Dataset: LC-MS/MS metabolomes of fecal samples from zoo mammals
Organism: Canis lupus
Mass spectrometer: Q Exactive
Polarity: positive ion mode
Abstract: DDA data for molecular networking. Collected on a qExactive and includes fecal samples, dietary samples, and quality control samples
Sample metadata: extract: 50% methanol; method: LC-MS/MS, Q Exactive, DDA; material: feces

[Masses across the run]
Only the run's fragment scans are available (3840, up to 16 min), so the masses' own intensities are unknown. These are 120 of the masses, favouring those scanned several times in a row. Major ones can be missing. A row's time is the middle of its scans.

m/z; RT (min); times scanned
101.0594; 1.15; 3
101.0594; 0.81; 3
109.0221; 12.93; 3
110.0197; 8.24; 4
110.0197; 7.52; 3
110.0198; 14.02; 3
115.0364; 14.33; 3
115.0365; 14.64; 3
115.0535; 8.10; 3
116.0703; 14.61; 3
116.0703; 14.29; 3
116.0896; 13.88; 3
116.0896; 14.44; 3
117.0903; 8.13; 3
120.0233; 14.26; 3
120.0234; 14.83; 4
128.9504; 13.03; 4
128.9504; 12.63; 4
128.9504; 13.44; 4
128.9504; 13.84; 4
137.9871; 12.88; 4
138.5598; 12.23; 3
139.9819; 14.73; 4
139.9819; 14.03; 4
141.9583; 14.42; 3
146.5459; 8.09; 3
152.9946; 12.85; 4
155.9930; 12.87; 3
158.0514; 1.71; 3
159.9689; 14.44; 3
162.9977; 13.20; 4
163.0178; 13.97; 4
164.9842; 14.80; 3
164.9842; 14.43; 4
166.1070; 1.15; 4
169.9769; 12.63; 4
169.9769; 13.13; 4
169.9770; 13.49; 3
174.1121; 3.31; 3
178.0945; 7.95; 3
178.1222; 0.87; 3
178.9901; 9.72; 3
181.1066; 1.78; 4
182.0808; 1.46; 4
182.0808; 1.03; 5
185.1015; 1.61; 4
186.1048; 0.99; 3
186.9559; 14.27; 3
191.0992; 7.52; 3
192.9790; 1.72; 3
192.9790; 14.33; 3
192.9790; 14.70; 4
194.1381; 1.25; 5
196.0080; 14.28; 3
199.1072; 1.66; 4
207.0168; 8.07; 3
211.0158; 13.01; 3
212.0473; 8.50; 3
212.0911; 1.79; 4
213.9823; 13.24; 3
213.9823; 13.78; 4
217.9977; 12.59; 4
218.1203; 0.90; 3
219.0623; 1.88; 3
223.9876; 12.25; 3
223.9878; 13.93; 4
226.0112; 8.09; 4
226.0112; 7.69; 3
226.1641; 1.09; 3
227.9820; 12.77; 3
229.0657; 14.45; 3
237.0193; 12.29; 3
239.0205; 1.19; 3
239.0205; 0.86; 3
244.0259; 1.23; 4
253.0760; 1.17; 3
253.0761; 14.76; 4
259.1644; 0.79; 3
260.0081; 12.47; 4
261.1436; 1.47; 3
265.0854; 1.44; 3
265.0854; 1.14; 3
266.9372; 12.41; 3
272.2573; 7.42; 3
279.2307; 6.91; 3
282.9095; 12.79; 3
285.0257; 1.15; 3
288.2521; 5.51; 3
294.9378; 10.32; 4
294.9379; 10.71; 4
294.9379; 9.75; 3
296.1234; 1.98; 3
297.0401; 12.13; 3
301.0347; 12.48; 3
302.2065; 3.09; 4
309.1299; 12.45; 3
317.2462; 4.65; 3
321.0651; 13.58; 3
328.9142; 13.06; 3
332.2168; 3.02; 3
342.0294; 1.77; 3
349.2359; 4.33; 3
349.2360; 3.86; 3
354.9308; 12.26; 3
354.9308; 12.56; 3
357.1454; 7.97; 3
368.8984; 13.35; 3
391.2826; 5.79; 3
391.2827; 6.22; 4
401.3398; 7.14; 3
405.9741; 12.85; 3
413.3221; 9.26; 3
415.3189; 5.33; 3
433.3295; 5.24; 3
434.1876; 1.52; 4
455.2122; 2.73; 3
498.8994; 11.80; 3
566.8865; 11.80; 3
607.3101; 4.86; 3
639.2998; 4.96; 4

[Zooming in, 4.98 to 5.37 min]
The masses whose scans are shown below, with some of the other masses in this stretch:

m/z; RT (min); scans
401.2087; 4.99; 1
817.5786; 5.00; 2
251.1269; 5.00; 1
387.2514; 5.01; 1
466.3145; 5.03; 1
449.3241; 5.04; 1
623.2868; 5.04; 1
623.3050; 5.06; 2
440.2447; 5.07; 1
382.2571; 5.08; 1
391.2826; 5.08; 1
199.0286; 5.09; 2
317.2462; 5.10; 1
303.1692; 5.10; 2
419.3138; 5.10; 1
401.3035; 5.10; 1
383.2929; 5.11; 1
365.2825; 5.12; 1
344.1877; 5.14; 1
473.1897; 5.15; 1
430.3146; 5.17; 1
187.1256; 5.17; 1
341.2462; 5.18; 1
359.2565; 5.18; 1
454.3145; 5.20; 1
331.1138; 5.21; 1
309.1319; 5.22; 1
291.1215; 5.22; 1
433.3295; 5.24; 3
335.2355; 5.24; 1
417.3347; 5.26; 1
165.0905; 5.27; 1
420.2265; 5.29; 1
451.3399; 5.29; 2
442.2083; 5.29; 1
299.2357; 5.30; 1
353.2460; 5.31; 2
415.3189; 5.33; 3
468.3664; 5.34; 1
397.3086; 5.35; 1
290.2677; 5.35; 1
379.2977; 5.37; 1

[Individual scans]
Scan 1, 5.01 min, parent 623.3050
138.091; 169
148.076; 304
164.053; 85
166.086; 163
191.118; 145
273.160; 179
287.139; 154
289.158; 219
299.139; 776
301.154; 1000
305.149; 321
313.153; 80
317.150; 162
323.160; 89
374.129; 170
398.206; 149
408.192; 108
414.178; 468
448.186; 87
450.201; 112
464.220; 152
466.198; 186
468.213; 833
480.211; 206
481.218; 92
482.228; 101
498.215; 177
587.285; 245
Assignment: Likely formula C33H42N4O8 ([M+H]+, ion C33H43N4O8+). Likely class: Tetrapyrroles and derivatives.
Peak formulas, by exact mass: 587.285: C33H39N4O6+ (2 H2O lost); 498.215: C30H30N2O5+•; 482.228: C26H32N3O6+; 468.213: C25H30N3O6+; 466.198: C25H28N3O6+; 464.220: C31H30NO3+; 450.201: C25H28N3O5+; 448.186: C25H26N3O5+; 414.178: C22H26N2O6+•; 408.192: C23H26N3O4+; 398.206: C22H28N3O4+; 323.160: C16H23N2O5+; 317.150: C17H21N2O4+; 305.149: C16H21N2O4+; 301.154: C17H21N2O3+; 299.139: C17H19N2O3+; 289.158: C21H21O+; 287.139: C16H19N2O3+; 273.160: C16H21N2O2+; 191.118: C11H15N2O+; 166.086: C9H12NO2+; 148.076: C9H10NO+; 138.091: C8H12NO+

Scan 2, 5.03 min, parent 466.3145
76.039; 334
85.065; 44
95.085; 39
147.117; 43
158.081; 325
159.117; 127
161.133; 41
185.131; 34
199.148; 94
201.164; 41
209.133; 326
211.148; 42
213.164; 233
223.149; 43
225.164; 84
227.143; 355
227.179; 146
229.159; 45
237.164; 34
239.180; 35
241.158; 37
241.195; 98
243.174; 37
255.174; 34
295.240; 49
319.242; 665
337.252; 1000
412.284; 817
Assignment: [M+H]+, C26H43NO6, CC(CCC(=O)NCC(=O)O)C1CCC2C3C(O)CC4CC(O)CCC4(C)C3CC(O)C12C, glycocholic acid [level 2].
Peak formulas, by exact mass: 412.284: C26H38NO3+ (3 H2O lost); 337.252: C24H33O+; 319.242: C24H31+; 255.174: C18H23O+; 241.195: C18H25+; 239.180: C18H23+; 237.164: C18H21+; 229.159: C16H21O+; 227.179: C17H23+; 227.143: C16H19O+; 225.164: C17H21+; 223.149: C17H19+; 213.164: C16H21+; 211.148: C16H19+; 209.133: C16H17+; 201.164: C15H21+; 199.148: C15H19+; 161.133: C12H17+; 159.117: C12H15+; 158.081: C7H12NO3+ (piece *C(C)CCC(=O)NCC(=O)O); 147.117: C11H15+; 95.085: C7H11+; 85.065: C5H9O+; 76.039: C2H6NO2+

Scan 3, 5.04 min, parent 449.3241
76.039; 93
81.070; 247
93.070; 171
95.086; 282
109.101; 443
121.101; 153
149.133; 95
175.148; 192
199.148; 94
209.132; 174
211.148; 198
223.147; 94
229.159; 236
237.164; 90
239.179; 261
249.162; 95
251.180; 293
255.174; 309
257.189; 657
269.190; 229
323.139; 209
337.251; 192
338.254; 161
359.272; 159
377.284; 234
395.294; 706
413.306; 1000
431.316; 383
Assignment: Ion formula C27H45O5+; adduct and structure open.
Peak formulas, by exact mass: 431.316: C27H43O4+ (H2O lost); 413.306: C27H41O3+ (2 H2O lost); 395.294: C27H39O2+ (3 H2O lost); 377.284: C27H37O+; 337.251: C24H33O+; 257.189: C18H25O+; 239.179: C18H23+; 237.164: C18H21+; 229.159: C16H21O+; 223.147: C17H19+; 211.148: C16H19+; 209.132: C16H17+; 199.148: C15H19+; 175.148: C13H19+; 149.133: C11H17+; 121.101: C9H13+; 109.101: C8H13+; 95.086: C7H11+; 93.070: C7H9+; 81.070: C6H9+

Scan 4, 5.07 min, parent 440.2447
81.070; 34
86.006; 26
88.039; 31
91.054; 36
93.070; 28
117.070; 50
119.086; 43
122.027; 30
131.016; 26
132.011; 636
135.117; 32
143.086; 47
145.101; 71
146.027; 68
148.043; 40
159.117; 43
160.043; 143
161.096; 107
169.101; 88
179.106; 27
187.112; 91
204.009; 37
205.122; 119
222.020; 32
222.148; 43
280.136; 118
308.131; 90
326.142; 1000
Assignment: Tentative composition C23H38NO5S+.
Peak formulas, by exact mass: 326.142: C16H24NO4S+; 308.131: C16H22NO3S+; 280.136: C15H22NO2S+; 222.148: C13H20NO2+; 205.122: C13H17O2+; 187.112: C13H15O+; 169.101: C13H13+; 161.096: C11H13O+; 160.043: C6H10NO2S+; 159.117: C12H15+; 148.043: C5H10NO2S+; 146.027: C5H8NO2S+; 145.101: C11H13+; 143.086: C11H11+; 132.011: C4H6NO2S+; 119.086: C9H11+; 117.070: C9H9+

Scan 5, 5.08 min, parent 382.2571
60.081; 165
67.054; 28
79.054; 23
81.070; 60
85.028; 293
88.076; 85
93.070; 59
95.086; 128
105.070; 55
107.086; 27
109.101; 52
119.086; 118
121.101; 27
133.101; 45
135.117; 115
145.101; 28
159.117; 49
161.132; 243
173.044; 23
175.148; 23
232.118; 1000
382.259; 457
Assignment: Ion formula C21H36NO5+; adduct and structure open.
Peak formulas, by exact mass: 382.259: precursor; 232.118: C10H18NO5+; 161.132: C12H17+; 159.117: C12H15+; 135.117: C10H15+; 133.101: C10H13+; 119.086: C9H11+; 109.101: C8H13+; 105.070: C8H9+; 95.086: C7H11+; 93.070: C7H9+; 88.076: C4H10NO+; 85.028: C4H5O2+; 81.070: C6H9+; 60.081: C3H10N+

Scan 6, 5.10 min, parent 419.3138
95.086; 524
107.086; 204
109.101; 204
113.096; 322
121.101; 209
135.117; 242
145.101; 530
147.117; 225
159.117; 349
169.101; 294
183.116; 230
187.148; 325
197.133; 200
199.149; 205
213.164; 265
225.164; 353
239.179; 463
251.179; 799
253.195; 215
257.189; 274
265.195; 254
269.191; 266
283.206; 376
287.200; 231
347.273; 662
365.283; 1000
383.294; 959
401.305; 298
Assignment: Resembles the [M+H-H2O]+ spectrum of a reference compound (CC(CCC(O)CCO)C1CCC2C3C(O)CC4CC(O)CCC4(C)C3CC(O)C12C, m/z 421.3312); the precursor differs by -H2. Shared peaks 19, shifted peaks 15. That gives C26H43O4+. Treat the relationship as a lead only.
Peak formulas, by exact mass: 383.294: C26H39O2+ (2 H2O lost); 365.283: C26H37O+ (3 H2O lost); 347.273: C26H35+; 257.189: C18H25O+; 225.164: C17H21+; 213.164: C16H21+; 199.149: C15H19+; 197.133: C15H17+; 187.148: C14H19+; 183.116: C14H15+; 169.101: C13H13+; 159.117: C12H15+; 147.117: C11H15+; 145.101: C11H13+; 135.117: C10H15+; 121.101: C9H13+; 109.101: C8H13+; 107.086: C8H11+; 95.086: C7H11+

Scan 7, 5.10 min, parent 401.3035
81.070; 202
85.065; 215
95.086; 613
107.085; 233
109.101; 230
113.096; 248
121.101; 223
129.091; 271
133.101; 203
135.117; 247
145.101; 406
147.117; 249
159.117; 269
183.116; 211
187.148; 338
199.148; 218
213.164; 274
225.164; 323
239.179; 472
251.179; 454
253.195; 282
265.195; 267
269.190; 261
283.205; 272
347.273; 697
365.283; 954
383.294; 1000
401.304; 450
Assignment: Ion formula C26H41O3+; adduct and structure open.
Peak formulas, by exact mass: 401.304: precursor; 383.294: C26H39O2+ (H2O lost); 365.283: C26H37O+ (2 H2O lost); 347.273: C26H35+ (3 H2O lost); 283.205: C20H27O+; 269.190: C19H25O+; 253.195: C19H25+; 239.179: C18H23+; 225.164: C17H21+; 213.164: C16H21+; 199.148: C15H19+; 187.148: C14H19+; 183.116: C14H15+; 159.117: C12H15+; 147.117: C11H15+; 145.101: C11H13+; 135.117: C10H15+; 133.101: C10H13+; 129.091: C7H13O2+; 121.101: C9H13+; 113.096: C7H13O+; 109.101: C8H13+; 107.085: C8H11+; 95.086: C7H11+; 85.065: C5H9O+; 81.070: C6H9+

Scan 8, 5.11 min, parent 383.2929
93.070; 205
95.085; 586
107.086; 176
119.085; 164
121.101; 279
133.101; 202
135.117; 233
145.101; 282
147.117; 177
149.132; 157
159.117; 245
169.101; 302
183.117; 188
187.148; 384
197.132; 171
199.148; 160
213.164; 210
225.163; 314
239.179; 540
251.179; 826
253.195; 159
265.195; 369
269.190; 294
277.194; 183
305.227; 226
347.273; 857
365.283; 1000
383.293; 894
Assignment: Ion formula C26H39O2+; adduct and structure open.
Peak formulas, by exact mass: 383.293: precursor; 365.283: C26H37O+ (H2O lost); 347.273: C26H35+ (2 H2O lost); 305.227: C23H29+; 269.190: C19H25O+; 265.195: C20H25+; 253.195: C19H25+; 251.179: C19H23+; 239.179: C18H23+; 225.163: C17H21+; 213.164: C16H21+; 199.148: C15H19+; 197.132: C15H17+; 187.148: C14H19+; 183.117: C14H15+; 169.101: C13H13+; 159.117: C12H15+; 149.132: C11H17+; 147.117: C11H15+; 145.101: C11H13+; 135.117: C10H15+; 133.101: C10H13+; 121.101: C9H13+; 119.085: C9H11+; 107.086: C8H11+; 95.085: C7H11+; 93.070: C7H9+

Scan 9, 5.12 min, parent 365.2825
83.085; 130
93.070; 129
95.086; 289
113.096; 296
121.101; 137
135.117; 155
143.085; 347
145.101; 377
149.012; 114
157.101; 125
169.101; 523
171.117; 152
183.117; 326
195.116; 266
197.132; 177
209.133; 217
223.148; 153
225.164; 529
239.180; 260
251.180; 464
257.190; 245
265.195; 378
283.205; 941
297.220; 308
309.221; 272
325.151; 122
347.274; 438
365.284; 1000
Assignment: Ion formula C26H37O+; adduct and structure open.
Peak formulas, by exact mass: 365.284: precursor; 347.274: C26H35+ (H2O lost); 309.221: C22H29O+ (C4H8 lost); 283.205: C20H27O+ (C6H10 lost); 265.195: C20H25+; 257.190: C18H25O+; 251.180: C19H23+; 239.180: C18H23+; 225.164: C17H21+; 223.148: C17H19+; 209.133: C16H17+; 197.132: C15H17+; 195.116: C15H15+; 183.117: C14H15+; 171.117: C13H15+; 169.101: C13H13+; 157.101: C12H13+; 145.101: C11H13+; 143.085: C11H11+; 135.117: C10H15+; 121.101: C9H13+; 113.096: C7H13O+; 95.086: C7H11+; 93.070: C7H9+; 83.085: C6H11+

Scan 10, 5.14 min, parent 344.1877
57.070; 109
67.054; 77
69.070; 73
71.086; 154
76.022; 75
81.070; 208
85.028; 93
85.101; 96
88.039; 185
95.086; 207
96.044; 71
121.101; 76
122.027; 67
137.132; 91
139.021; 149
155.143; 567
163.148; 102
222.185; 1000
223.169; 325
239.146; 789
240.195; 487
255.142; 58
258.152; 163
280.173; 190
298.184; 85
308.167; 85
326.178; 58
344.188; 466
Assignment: Likely formula C17H29NO4S ([M+H]+, ion C17H30NO4S+).
Peak formulas, by exact mass: 344.188: precursor; 326.178: C17H28NO3S+ (H2O lost); 308.167: C17H26NO2S+ (2 H2O lost); 298.184: C16H28NO2S+ (CH2O2 lost); 280.173: C16H26NOS+ (CH2O2 + H2O lost); 258.152: C13H24NO2S+ (C4H6O2 lost); 255.142: C14H23O2S+ (C3H7NO2 lost); 240.195: C14H26NO2+; 239.146: C14H23OS+; 223.169: C14H23O2+; 222.185: C14H24NO+; 163.148: C12H19+; 155.143: C10H19O+; 139.021: C7H7OS+; 137.132: C10H17+; 122.027: C3H8NO2S+; 121.101: C9H13+; 96.044: C5H6NO+; 95.086: C7H11+; 88.039: C3H6NO2+; 85.101: C6H13+; 85.028: C4H5O2+; 81.070: C6H9+; 76.022: C2H6NS+; 71.086: C5H11+; 69.070: C5H9+; 67.054: C5H7+; 57.070: C4H9+

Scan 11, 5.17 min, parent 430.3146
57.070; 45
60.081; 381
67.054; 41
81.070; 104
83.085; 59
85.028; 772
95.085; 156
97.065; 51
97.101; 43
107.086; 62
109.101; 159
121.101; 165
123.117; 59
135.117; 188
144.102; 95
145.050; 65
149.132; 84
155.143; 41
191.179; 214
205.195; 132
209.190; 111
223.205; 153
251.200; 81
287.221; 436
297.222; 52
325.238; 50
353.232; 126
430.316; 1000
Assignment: acylcarnitine; CAR 16:1;O2; C23H43NO6; [M+H]+.
Peak formulas, by exact mass: 430.316: precursor; 353.232: C20H33O5+; 325.238: C19H33O4+; 287.221: C16H31O4+; 251.200: C16H27O2+; 223.205: C15H27O+; 209.190: C14H25O+; 205.195: C15H25+; 191.179: C14H23+; 155.143: C10H19O+; 149.132: C11H17+; 145.050: C6H9O4+; 144.102: C7H14NO2+; 135.117: C10H15+; 123.117: C9H15+; 121.101: C9H13+; 109.101: C8H13+; 107.086: C8H11+; 97.101: C7H13+; 97.065: C6H9O+; 95.085: C7H11+; 85.028: C4H5O2+; 83.085: C6H11+; 81.070: C6H9+; 67.054: C5H7+; 60.081: C3H10N+; 57.070: C4H9+

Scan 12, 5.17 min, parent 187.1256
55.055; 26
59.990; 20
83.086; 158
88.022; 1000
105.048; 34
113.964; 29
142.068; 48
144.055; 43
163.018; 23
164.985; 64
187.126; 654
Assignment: Likely 3-cyclohexyl-1,1-dimethylthiourea, CN(C)C(=S)NC1CCCCC1 (C9H18N2S, [M+H]+).
Ranked candidates for C9H18N2S [M+H]+: 3-cyclohexyl-1,1-dimethylthiourea, CN(C)C(=S)NC1CCCCC1 (75%); not listed (25%)
Peak formulas, by exact mass: 187.126: precursor; 142.068: C7H12NS+ (C2H7N lost); 88.022: C3H6NS+ (C6H13N lost); 83.086: C6H11+ (piece *C1CCCCC1)

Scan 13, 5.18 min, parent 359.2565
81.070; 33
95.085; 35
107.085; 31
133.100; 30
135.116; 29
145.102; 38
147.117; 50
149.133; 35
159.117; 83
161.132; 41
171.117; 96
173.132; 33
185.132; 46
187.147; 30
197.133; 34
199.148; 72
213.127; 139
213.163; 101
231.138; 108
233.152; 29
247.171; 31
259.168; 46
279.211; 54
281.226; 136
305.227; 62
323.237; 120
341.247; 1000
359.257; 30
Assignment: Level 2: C23H38O5 | [M+H-2H2O]+ | CC(CC(=O)O)C1CCC2C3C(O)CC4CC(O)CCC4(C)C3CC(O)C12C.
Peak formulas, by exact mass: 359.257: precursor; 341.247: C23H33O2+ (H2O lost); 323.237: C23H31O+ (2 H2O lost); 305.227: C23H29+ (3 H2O lost); 281.226: C21H29+ (C2H6O3 lost); 279.211: C21H27+; 259.168: C17H23O2+; 231.138: C15H19O2+; 213.163: C16H21+; 213.127: C15H17O+; 199.148: C15H19+; 197.133: C15H17+; 187.147: C14H19+; 185.132: C14H17+; 173.132: C13H17+; 171.117: C13H15+; 161.132: C12H17+; 159.117: C12H15+; 147.117: C11H15+; 145.102: C11H13+; 135.116: C10H15+; 133.100: C10H13+; 107.085: C8H11+

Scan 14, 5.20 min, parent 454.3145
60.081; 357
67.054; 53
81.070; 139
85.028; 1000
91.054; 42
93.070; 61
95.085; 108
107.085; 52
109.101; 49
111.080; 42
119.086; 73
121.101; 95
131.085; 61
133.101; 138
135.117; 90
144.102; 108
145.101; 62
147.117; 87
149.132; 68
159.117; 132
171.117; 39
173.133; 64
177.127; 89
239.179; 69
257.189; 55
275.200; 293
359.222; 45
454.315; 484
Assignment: Fragments are those of a acylcarnitine. Mass fits CAR 18:3;O2, C25H43NO6, as [M+H]+.
Peak formulas, by exact mass: 454.315: precursor; 359.222: C22H31O4+; 275.200: C18H27O2+; 239.179: C18H23+; 177.127: C12H17O+; 173.133: C13H17+; 159.117: C12H15+; 149.132: C11H17+; 147.117: C11H15+; 145.101: C11H13+; 144.102: C7H14NO2+; 135.117: C10H15+; 133.101: C10H13+; 131.085: C10H11+; 121.101: C9H13+; 119.086: C9H11+; 111.080: C7H11O+; 109.101: C8H13+; 107.085: C8H11+; 95.085: C7H11+; 93.070: C7H9+; 91.054: C7H7+; 85.028: C4H5O2+; 81.070: C6H9+; 67.054: C5H7+; 60.081: C3H10N+

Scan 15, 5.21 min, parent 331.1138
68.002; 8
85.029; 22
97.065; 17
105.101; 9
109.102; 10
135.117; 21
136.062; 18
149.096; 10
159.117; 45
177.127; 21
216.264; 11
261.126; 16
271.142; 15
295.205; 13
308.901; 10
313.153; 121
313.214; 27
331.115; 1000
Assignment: Ion formula C16H20NaO6+; adduct and structure open. This ion alone may not settle the call.

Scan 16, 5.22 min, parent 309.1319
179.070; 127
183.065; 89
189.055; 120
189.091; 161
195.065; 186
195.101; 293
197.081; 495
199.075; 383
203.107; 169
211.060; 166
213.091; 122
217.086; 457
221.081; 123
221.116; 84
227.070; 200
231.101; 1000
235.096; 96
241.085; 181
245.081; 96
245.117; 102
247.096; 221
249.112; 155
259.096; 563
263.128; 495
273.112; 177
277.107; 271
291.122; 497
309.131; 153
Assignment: Likely formula C16H20O6 ([M+H]+, ion C16H21O6+).
Peak formulas, by exact mass: 309.131: precursor; 291.122: C16H19O5+ (H2O lost); 277.107: C15H17O5+ (CH4O lost); 273.112: C16H17O4+ (2 H2O lost); 263.128: C15H19O4+ (CH2O2 lost); 259.096: C15H15O4+; 249.112: C14H17O4+ (C2H4O2 lost); 247.096: C14H15O4+ (C2H6O2 lost); 245.117: C15H17O3+ (CH2O2 + H2O lost); 245.081: C14H13O4+; 241.085: C15H13O3+; 235.096: C13H15O4+ (C3H6O2 lost); 231.101: C14H15O3+ (C2H6O3 lost); 227.070: C14H11O3+; 221.116: C13H17O3+ (C3H4O3 lost); 221.081: C12H13O4+ (C4H8O2 lost); 217.086: C13H13O3+ (C3H8O3 lost); 213.091: C14H13O2+; 211.060: C10H11O5+ (C6H10O lost); 203.107: C13H15O2+; 199.075: C13H11O2+; 197.081: C10H13O4+; 195.101: C11H15O3+; 195.065: C10H11O4+; 189.091: C12H13O2+; 189.055: C11H9O3+; 183.065: C9H11O4+; 179.070: C10H11O3+

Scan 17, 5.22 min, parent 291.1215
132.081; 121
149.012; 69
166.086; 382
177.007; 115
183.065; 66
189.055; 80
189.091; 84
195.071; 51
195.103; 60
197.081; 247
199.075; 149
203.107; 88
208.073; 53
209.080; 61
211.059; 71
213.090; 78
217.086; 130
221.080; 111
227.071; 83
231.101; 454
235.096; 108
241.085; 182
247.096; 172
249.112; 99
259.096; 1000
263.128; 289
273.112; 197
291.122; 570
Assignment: Appears at about the same time as scan 16, and together they fit one molecule, C16H20O6, as [M+H]+ there and [M+H-H2O]+ here. That would make the ion C16H19O5+.
Peak formulas, by exact mass: 291.122: precursor; 273.112: C16H17O4+ (H2O lost); 263.128: C15H19O4+ (CO lost); 259.096: C15H15O4+ (CH4O lost); 249.112: C14H17O4+ (C2H2O lost); 247.096: C14H15O4+ (C2H4O lost); 241.085: C15H13O3+; 235.096: C13H15O4+ (C3H4O lost); 231.101: C14H15O3+ (C2H4O2 lost); 227.071: C14H11O3+; 221.080: C12H13O4+ (C4H6O lost); 217.086: C13H13O3+ (C3H6O2 lost); 213.090: C14H13O2+ (C2H6O3 lost); 209.080: C11H13O4+ (C5H6O lost); 203.107: C13H15O2+ (C3H4O3 lost); 199.075: C13H11O2+ (C3H8O3 lost); 197.081: C10H13O4+ (C6H6O lost); 189.091: C12H13O2+; 189.055: C11H9O3+; 183.065: C9H11O4+

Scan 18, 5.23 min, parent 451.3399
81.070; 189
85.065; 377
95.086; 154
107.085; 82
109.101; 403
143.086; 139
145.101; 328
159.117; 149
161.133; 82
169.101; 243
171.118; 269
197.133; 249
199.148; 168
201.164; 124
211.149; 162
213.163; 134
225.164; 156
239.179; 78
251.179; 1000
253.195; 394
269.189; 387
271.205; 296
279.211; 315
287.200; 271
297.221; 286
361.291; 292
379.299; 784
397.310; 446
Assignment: Likely formula C27H46O5 ([M+H]+, ion C27H47O5+).
Peak formulas, by exact mass: 397.310: C27H41O2+ (3 H2O lost); 379.299: C27H39O+; 239.179: C18H23+; 225.164: C17H21+; 213.163: C16H21+; 211.149: C16H19+; 201.164: C15H21+; 199.148: C15H19+; 197.133: C15H17+; 171.118: C13H15+; 169.101: C13H13+; 161.133: C12H17+; 159.117: C12H15+; 145.101: C11H13+; 143.086: C11H11+; 109.101: C8H13+; 107.085: C8H11+; 95.086: C7H11+; 85.065: C5H9O+; 81.070: C6H9+

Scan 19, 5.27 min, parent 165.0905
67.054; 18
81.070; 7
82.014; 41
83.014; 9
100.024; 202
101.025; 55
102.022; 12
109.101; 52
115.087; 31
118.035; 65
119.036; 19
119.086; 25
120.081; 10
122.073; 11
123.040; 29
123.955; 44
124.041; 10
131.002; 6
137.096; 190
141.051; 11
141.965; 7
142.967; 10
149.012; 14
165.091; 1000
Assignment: Tentative composition C10H13O2+.

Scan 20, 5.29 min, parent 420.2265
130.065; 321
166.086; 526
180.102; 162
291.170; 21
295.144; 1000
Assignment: Tentative composition C25H30N3O3+.
Peak formulas, by exact mass: 295.144: C18H19N2O2+; 180.102: C10H14NO2+; 166.086: C9H12NO2+; 130.065: C9H8N+

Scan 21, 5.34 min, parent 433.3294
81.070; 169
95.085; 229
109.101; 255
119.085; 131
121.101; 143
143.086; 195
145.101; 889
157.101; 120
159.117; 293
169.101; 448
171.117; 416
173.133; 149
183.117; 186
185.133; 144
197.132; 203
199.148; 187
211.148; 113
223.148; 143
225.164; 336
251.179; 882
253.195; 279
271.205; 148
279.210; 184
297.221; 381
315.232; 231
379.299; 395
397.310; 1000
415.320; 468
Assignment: Comes out with scan 18, and together they fit one molecule, C27H46O5, as [M+H]+ there and [M+H-H2O]+ here. So this ion is probably C27H45O4+.
Peak formulas, by exact mass: 397.310: C27H41O2+ (2 H2O lost); 379.299: C27H39O+ (3 H2O lost); 271.205: C19H27O+; 225.164: C17H21+; 223.148: C17H19+; 211.148: C16H19+; 199.148: C15H19+; 197.132: C15H17+; 185.133: C14H17+; 183.117: C14H15+; 173.133: C13H17+; 171.117: C13H15+; 169.101: C13H13+; 159.117: C12H15+; 157.101: C12H13+; 145.101: C11H13+; 143.086: C11H11+; 121.101: C9H13+; 119.085: C9H11+; 109.101: C8H13+

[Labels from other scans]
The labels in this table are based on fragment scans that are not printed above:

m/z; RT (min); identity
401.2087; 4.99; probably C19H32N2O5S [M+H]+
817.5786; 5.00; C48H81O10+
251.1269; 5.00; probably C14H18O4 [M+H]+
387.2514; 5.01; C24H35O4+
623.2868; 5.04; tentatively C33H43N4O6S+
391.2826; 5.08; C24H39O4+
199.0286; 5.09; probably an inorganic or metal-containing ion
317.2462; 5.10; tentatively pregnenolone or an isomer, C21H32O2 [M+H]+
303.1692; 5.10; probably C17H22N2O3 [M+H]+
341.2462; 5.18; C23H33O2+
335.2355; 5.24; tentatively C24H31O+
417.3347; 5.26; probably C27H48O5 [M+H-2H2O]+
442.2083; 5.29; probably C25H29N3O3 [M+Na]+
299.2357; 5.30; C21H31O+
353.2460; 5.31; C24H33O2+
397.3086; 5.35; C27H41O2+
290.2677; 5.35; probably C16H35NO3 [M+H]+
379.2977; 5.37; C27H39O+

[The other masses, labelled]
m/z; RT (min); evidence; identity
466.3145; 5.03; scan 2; putatively glycocholic acid, C26H43NO6 [M+H]+
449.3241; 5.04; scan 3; C27H45O5+
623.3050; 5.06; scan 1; probably C33H42N4O8 [M+H]+
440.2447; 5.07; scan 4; tentatively C23H38NO5S+
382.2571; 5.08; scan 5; C21H36NO5+
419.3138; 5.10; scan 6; C26H43O4+
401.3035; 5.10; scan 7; C26H41O3+
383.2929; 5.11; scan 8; C26H39O2+
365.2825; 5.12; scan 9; C26H37O+
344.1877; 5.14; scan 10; probably C17H29NO4S [M+H]+
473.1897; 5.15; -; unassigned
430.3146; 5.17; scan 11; CAR 16:1;O2, C23H43NO6 [M+H]+
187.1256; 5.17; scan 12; likely 3-cyclohexyl-1,1-dimethylthiourea, C9H18N2S [M+H]+
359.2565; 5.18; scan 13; putatively CC(CC(=O)O)C1CCC2C3C(O)CC4CC(O)CCC4(C)C3CC(O)C12C, C23H38O5 [M+H-2H2O]+
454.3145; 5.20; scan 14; CAR 18:3;O2, C25H43NO6 [M+H]+
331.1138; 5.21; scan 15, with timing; probably [M+Na]+ of the molecule that gives 309.1319 (C16H20O6)
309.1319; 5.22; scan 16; probably C16H20O6 [M+H]+
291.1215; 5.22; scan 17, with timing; probably [M+H-H2O]+ of the molecule that gives 309.1319 (C16H20O6)
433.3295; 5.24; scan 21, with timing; probably [M+H-H2O]+ of the molecule that gives 451.3399 (C27H46O5)
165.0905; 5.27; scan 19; tentatively C10H13O2+
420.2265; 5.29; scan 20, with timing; probably [M+H]+ of the molecule that gives 442.2083 (C25H29N3O3)
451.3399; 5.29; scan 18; probably C27H46O5 [M+H]+
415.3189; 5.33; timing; probably [M+H-2H2O]+ of the molecule that gives 451.3399 (C27H46O5)
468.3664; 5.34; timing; probably [M+NH4]+ of the molecule that gives 451.3399 (C27H46O5)

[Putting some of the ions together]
- At 5.22 min, 3 masses probably come from one molecule, C16H20O6: 309.1319 [M+H]+, 331.1138 [M+Na]+ and 291.1215 [M+H-H2O]+.
- At 5.29 min, 4 masses probably come from one molecule, C27H46O5: 451.3399 [M+H]+, 468.3664 [M+NH4]+, 433.3295 [M+H-H2O]+ and 415.3189 [M+H-2H2O]+.
- At 5.29 min, 2 masses probably come from one molecule, C25H29N3O3: 442.2083 [M+Na]+ and 420.2265 [M+H]+.